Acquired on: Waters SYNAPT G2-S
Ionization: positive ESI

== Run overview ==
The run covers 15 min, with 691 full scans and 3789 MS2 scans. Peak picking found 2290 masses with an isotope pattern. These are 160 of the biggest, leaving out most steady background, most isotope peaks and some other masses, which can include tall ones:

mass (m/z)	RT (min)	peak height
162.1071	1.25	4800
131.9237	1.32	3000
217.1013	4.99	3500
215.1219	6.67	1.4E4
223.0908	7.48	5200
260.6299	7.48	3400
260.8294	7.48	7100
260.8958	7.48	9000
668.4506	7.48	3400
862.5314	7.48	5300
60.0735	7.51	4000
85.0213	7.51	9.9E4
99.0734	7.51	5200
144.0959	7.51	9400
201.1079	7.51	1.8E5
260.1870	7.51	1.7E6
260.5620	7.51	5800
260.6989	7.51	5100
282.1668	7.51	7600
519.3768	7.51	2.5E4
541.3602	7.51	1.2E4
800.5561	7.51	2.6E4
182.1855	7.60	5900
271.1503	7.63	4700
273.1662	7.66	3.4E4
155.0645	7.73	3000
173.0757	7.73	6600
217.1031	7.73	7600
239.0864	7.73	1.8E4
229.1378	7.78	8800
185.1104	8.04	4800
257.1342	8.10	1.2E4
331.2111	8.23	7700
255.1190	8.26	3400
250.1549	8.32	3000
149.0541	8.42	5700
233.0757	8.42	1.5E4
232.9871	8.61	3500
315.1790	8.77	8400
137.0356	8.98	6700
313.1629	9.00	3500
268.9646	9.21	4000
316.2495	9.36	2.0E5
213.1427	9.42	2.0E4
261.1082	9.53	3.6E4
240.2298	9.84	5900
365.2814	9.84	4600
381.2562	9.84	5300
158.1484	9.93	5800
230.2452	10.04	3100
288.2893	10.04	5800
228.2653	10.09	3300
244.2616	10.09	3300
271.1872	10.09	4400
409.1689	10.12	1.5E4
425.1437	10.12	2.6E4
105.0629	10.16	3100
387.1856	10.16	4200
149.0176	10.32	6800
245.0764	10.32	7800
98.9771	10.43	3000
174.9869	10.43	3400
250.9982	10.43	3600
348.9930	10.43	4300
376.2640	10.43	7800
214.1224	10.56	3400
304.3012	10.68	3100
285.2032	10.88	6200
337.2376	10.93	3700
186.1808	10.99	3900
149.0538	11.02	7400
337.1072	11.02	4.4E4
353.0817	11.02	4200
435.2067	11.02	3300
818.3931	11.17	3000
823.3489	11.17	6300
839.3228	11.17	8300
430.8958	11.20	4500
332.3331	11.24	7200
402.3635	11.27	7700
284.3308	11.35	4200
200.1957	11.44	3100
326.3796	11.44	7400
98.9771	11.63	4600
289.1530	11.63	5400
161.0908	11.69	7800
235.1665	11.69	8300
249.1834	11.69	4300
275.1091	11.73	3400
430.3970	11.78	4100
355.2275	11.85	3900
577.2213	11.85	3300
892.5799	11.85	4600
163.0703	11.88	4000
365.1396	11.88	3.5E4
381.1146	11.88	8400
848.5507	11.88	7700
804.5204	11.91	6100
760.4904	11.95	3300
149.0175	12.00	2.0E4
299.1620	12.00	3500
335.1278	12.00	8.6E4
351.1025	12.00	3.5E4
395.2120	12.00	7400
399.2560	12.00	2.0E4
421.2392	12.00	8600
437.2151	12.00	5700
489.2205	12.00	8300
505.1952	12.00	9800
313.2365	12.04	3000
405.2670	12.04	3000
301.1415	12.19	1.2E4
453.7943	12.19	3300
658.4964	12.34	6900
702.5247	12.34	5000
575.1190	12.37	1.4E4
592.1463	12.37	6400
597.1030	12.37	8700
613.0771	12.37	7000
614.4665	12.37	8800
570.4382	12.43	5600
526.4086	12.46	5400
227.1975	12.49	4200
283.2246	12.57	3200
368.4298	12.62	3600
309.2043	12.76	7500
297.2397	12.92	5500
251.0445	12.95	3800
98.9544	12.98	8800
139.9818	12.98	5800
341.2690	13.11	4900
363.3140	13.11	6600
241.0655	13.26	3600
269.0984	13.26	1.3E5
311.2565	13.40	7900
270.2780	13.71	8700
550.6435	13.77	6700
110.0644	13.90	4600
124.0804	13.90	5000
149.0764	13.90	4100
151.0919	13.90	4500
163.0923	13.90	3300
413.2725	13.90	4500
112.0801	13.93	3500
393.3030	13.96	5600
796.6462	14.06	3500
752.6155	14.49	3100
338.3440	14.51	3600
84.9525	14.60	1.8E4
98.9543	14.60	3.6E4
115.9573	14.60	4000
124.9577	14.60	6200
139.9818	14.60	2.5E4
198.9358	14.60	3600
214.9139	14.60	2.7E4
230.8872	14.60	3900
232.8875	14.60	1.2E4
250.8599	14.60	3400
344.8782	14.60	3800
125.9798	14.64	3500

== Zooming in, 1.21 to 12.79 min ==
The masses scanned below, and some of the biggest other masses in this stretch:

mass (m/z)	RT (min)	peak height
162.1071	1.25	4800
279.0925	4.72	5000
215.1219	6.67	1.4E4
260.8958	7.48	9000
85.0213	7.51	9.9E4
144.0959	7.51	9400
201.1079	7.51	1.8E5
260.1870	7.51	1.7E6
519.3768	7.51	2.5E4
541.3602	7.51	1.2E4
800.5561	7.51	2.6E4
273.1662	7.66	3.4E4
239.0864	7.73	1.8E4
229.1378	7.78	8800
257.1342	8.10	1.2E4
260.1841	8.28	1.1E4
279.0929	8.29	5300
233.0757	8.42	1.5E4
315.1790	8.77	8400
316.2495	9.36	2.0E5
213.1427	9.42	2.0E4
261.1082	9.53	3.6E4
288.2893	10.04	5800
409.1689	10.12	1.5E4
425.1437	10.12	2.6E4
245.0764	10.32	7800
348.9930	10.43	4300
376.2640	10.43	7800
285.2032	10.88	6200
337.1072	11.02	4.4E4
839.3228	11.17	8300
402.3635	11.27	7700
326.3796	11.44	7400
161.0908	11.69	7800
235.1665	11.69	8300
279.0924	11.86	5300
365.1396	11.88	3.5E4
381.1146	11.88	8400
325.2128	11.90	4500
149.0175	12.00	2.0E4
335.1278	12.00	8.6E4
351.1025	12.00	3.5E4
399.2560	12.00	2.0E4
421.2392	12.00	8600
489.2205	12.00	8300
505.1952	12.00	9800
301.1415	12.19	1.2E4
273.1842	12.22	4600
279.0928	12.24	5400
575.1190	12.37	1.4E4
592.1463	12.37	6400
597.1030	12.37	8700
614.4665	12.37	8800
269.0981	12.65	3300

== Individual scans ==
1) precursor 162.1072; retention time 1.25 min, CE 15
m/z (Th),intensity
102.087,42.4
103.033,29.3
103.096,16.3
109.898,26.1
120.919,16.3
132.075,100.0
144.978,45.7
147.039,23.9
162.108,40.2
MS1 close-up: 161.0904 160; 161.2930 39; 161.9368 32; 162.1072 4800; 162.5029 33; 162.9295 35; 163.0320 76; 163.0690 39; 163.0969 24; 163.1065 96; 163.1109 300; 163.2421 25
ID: Mass differences fit C3H9N to 103.033, C2H4O2 to 102.087.

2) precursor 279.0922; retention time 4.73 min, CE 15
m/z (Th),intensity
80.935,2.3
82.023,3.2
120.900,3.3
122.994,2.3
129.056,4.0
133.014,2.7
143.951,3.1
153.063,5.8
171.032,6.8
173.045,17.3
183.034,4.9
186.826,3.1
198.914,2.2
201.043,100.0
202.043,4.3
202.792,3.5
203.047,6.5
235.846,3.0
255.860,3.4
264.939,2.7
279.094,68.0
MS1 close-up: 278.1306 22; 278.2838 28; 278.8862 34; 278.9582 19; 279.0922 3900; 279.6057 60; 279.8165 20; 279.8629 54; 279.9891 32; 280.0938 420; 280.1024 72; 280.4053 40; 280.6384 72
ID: Likely Triphenylphosphine oxide, O=P(c1ccccc1)(c1ccccc1)c1ccccc1 (C18H15OP, [M+H]+). Much of the strong signal is not assigned to this ion.

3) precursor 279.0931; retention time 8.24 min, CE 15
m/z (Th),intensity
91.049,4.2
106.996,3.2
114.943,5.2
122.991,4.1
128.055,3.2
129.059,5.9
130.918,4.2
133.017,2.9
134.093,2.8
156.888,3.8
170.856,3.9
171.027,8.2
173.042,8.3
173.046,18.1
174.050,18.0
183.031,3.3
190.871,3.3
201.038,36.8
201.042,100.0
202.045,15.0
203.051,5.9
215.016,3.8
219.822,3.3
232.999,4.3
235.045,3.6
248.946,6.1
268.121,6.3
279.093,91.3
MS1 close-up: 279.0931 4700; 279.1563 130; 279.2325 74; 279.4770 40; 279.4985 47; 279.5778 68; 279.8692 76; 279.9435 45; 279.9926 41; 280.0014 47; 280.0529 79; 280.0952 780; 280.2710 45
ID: The ion is C18H16OP+. This scan alone may not settle the call. Much of the strong signal is not assigned to this ion.

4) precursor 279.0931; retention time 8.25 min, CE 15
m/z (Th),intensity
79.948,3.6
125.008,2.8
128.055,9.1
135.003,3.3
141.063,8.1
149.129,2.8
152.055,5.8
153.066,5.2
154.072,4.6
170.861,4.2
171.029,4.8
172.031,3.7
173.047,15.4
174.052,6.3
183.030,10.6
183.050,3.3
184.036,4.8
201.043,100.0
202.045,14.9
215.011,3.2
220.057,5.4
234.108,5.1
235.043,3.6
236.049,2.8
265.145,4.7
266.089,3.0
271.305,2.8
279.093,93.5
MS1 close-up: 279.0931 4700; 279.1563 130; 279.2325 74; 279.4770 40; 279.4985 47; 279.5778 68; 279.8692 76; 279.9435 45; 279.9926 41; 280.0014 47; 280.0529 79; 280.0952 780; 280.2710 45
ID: The ion is C18H16OP+. This scan alone may not settle the call. Much of the strong signal is not assigned to this ion.

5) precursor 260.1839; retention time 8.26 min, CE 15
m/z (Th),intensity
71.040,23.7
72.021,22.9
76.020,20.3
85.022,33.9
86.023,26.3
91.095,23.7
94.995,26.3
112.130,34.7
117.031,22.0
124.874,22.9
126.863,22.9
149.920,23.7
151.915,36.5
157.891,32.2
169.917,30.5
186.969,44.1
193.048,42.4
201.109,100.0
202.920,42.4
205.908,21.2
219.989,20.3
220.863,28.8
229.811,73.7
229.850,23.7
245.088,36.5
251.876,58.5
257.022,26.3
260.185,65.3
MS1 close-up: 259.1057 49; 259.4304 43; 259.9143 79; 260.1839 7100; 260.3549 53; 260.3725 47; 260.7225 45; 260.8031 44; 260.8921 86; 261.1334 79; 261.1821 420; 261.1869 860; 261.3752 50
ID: Mass differences fit C3H9N to 201.109.

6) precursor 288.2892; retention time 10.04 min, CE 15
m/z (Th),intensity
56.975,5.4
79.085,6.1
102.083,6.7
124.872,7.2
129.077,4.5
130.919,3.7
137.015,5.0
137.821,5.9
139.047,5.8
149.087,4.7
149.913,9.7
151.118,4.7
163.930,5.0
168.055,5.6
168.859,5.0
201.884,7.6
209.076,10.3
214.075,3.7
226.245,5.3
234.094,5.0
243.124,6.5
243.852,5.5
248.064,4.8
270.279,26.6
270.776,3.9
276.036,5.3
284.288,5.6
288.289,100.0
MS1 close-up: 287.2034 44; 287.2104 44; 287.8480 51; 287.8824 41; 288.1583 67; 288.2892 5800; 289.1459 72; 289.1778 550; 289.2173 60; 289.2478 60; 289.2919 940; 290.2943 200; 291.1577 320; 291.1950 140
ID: Ion formula probably C17H38NO2+.

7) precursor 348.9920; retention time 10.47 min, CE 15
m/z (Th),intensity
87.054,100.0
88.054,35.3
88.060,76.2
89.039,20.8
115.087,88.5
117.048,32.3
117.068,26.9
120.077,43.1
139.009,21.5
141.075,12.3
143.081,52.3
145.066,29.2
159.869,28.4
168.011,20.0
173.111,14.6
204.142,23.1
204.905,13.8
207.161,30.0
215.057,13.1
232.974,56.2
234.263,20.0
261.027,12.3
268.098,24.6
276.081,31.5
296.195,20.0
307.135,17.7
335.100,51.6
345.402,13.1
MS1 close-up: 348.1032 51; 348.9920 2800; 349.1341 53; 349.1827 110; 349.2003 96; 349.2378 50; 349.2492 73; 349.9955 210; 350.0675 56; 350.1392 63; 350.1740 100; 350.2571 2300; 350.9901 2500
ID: No confident match or formula.

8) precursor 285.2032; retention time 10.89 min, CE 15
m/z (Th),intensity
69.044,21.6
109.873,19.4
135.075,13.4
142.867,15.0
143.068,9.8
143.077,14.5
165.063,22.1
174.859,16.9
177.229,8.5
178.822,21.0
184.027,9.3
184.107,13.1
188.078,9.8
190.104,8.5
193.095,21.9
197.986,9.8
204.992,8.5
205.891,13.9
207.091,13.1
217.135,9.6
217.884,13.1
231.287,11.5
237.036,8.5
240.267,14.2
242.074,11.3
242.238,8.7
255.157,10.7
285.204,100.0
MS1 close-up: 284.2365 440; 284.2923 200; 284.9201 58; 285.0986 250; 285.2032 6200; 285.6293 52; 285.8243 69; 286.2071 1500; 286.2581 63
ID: Unassigned.

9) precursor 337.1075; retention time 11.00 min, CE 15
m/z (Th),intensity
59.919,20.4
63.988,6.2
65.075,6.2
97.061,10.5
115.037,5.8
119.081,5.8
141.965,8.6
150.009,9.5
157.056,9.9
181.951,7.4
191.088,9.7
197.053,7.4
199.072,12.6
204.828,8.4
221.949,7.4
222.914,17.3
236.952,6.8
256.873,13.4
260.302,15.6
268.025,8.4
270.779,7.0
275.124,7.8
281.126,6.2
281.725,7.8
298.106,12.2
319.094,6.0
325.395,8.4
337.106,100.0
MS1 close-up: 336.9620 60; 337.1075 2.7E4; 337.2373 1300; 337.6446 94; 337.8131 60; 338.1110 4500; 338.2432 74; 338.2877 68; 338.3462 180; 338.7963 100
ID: Mass differences fit H2O to 319.094.

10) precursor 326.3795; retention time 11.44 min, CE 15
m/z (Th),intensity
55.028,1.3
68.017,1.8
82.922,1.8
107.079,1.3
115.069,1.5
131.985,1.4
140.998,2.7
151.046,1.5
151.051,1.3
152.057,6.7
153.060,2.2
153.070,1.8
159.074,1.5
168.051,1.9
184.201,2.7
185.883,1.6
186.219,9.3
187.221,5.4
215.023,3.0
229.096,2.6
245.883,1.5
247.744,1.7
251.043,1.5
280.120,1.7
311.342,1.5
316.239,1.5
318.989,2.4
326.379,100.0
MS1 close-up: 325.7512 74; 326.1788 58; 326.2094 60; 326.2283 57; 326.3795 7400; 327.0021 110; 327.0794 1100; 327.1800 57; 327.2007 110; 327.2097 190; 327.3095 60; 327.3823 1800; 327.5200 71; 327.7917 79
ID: Tentatively Didecyl-dimethylammonium, CCCCCCCCCC[N+](C)(C)CCCCCCCCCC or a related isomer (C22H48N, [M]+).

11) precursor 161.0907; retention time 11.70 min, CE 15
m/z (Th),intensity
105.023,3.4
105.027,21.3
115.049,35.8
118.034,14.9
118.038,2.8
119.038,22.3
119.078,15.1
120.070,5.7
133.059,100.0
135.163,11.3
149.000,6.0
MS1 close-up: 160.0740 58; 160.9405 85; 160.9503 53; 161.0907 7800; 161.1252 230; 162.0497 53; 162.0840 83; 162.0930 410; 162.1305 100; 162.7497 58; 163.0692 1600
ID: Ion formula probably C6H13N2O3+. This scan alone may not settle the call. (p = 0.71).
Peak assignments:
  105.027 C2H5N2O3+ (loss of C4H8)
  115.049 C4H7N2O2+ (loss of C2H6O)
  133.059 C4H9N2O3+ (loss of C2H4)

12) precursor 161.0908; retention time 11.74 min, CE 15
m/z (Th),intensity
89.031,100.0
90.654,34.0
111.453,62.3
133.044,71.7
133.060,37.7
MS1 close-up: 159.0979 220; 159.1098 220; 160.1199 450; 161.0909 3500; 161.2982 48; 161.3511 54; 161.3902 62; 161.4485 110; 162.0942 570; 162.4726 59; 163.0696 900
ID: Ion formula probably C6H13N2O3+. This scan alone may not settle the call. Much of the strong signal is not assigned to this ion.

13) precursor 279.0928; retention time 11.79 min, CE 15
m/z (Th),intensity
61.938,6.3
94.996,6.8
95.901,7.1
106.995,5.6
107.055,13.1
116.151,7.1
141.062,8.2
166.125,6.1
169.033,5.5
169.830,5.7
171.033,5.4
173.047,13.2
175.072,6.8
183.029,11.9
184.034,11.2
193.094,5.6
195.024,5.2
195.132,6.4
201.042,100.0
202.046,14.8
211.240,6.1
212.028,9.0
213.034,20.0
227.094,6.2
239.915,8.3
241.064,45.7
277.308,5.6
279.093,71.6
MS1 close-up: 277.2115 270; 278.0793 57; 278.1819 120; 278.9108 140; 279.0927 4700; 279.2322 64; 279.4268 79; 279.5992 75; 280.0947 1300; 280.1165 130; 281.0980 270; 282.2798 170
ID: Ion formula probably C18H16OP+. Much of the strong signal is not assigned to this ion.

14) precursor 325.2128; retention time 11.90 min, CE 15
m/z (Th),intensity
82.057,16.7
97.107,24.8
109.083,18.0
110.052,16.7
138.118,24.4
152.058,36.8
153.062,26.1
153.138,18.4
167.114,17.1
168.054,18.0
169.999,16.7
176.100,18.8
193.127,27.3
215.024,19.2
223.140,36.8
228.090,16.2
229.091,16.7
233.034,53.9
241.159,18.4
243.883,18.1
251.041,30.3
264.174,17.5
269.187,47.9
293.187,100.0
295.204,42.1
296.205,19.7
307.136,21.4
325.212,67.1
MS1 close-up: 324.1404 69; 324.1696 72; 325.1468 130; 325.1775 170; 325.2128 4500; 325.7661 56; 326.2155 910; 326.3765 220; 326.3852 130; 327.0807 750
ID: Mass differences fit CH2O to 295.204, CH4O to 293.187.

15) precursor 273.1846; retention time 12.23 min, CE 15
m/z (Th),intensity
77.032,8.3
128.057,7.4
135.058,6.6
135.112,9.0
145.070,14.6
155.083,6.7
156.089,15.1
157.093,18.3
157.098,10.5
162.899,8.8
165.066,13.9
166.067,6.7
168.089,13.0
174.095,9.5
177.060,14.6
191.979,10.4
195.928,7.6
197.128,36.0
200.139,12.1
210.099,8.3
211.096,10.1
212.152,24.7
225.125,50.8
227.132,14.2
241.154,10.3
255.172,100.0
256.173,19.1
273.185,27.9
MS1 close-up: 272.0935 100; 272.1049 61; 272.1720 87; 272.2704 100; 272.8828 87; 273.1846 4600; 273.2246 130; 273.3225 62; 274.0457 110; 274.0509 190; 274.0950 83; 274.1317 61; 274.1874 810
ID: [M+H]+ of C18H24O2; probably Galaxolidone, CC1COC(=O)c2cc3c(cc21)C(C)(C)C(C)C3(C)C or a near isomer. Much of the strong signal is not assigned to this ion.

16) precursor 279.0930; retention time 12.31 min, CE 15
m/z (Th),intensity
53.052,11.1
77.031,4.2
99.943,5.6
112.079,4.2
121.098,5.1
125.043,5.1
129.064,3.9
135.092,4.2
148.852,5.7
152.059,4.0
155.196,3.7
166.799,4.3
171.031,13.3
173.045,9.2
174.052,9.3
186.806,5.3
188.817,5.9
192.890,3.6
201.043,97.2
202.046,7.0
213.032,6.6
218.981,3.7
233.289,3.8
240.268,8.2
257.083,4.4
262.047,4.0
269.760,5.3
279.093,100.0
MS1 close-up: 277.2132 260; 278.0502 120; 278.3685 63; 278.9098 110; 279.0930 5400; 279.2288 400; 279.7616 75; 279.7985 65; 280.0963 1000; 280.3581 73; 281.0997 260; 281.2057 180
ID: The ion is C18H16OP+. Much of the strong signal is not assigned to this ion.

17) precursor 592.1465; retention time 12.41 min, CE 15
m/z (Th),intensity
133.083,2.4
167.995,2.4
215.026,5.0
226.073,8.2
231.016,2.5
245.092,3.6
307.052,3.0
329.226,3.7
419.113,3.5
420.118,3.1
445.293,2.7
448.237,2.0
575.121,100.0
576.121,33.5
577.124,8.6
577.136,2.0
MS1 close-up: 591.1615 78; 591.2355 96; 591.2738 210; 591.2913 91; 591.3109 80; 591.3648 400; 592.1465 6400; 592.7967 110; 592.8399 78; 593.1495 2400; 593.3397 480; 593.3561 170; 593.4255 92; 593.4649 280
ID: Mass differences fit NH3 to 575.121. Ranked ion formulas (unconfirmed): C27H30NO12S+, score 0.37.

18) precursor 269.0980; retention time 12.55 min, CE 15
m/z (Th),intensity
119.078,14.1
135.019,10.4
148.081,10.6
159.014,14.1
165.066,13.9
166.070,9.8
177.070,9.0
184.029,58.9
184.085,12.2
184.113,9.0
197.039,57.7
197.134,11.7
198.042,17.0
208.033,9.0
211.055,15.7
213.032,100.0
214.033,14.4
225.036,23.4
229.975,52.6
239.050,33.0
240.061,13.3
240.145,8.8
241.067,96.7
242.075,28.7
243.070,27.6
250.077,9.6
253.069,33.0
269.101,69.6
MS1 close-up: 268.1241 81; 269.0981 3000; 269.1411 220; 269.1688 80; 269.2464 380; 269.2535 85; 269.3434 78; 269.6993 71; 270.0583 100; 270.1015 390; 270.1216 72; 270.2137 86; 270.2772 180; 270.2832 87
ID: Ion formula probably C17H17OS+. Much of the strong signal is not assigned to this ion.

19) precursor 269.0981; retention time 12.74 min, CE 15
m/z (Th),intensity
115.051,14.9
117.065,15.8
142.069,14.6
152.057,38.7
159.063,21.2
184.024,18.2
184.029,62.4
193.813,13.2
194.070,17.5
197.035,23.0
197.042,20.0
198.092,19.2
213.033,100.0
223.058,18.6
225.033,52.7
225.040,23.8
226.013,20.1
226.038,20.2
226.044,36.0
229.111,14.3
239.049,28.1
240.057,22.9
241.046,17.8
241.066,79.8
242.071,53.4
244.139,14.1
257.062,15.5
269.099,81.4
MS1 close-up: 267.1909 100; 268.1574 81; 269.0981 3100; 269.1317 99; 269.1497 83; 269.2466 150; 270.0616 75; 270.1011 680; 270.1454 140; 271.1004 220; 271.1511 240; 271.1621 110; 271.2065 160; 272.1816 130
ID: Ion formula probably C17H17OS+. Much of the strong signal is not assigned to this ion.

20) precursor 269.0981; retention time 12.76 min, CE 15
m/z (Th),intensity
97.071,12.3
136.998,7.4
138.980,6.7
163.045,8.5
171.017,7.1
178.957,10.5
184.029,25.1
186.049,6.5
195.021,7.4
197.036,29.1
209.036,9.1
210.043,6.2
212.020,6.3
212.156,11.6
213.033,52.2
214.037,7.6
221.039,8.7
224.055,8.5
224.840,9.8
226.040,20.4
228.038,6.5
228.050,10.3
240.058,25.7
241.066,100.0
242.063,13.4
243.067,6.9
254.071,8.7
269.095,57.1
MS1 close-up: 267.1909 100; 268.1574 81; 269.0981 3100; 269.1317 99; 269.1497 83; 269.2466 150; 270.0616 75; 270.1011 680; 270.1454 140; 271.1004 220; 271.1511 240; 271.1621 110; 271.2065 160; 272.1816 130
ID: [M+H]+ of C17H16OS; best candidate, uncertain: 2,4-Diethyl-thioxanthen-9-one, CCc1cc(CC)c2sc3ccccc3c(=O)c2c1.

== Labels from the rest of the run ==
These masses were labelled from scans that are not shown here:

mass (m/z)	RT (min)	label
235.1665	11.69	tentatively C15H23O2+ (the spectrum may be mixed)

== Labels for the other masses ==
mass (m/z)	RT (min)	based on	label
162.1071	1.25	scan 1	unknown
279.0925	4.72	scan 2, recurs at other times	likely Triphenylphosphine oxide, C18H15OP [M+H]+ (the spectrum may be mixed), usually a lab contaminant (perhaps background, or a peak's tail)
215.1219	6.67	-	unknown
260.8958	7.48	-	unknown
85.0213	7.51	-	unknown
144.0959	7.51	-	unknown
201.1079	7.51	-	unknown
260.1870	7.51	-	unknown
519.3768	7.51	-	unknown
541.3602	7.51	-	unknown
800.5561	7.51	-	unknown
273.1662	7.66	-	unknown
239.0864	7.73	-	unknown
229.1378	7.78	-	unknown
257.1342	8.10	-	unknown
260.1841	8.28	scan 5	unknown
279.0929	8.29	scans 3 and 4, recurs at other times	probably C18H16OP+ (the spectrum may be mixed) (perhaps background, or a peak's tail)
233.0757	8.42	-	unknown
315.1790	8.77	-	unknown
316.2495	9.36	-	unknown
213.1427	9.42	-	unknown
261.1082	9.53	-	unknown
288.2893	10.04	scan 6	tentatively C17H38NO2+
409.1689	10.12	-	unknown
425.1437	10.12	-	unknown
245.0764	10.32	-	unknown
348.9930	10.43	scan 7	unknown
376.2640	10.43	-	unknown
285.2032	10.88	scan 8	unknown
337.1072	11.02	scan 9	unknown
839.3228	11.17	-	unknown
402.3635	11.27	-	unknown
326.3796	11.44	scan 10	tentatively Didecyl-dimethylammonium or an isomer, C22H48N [M]+, usually a lab contaminant
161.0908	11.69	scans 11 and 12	tentatively C6H13N2O3+
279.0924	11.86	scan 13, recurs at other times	tentatively C18H16OP+ (the spectrum may be mixed) (perhaps background, or a peak's tail)
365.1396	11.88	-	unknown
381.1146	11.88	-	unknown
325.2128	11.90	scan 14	unknown
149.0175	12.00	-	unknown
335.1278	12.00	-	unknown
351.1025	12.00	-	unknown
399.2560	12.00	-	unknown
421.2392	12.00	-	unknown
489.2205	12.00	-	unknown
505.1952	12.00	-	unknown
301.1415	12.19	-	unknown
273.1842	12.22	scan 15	likely Galaxolidone or an isomer, C18H24O2 [M+H]+ (the spectrum may be mixed), usually a lab contaminant
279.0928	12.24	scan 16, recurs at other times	probably C18H16OP+ (the spectrum may be mixed) (perhaps background, or a peak's tail)
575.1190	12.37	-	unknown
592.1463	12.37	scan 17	unknown
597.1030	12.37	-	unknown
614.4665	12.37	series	likely an ethoxylated polymer, in a series with steps of C2H4O
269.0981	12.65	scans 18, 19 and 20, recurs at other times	tentatively 2,4-Diethyl-thioxanthen-9-one, C17H16OS [M+H]+, usually a lab contaminant (perhaps background, or a peak's tail)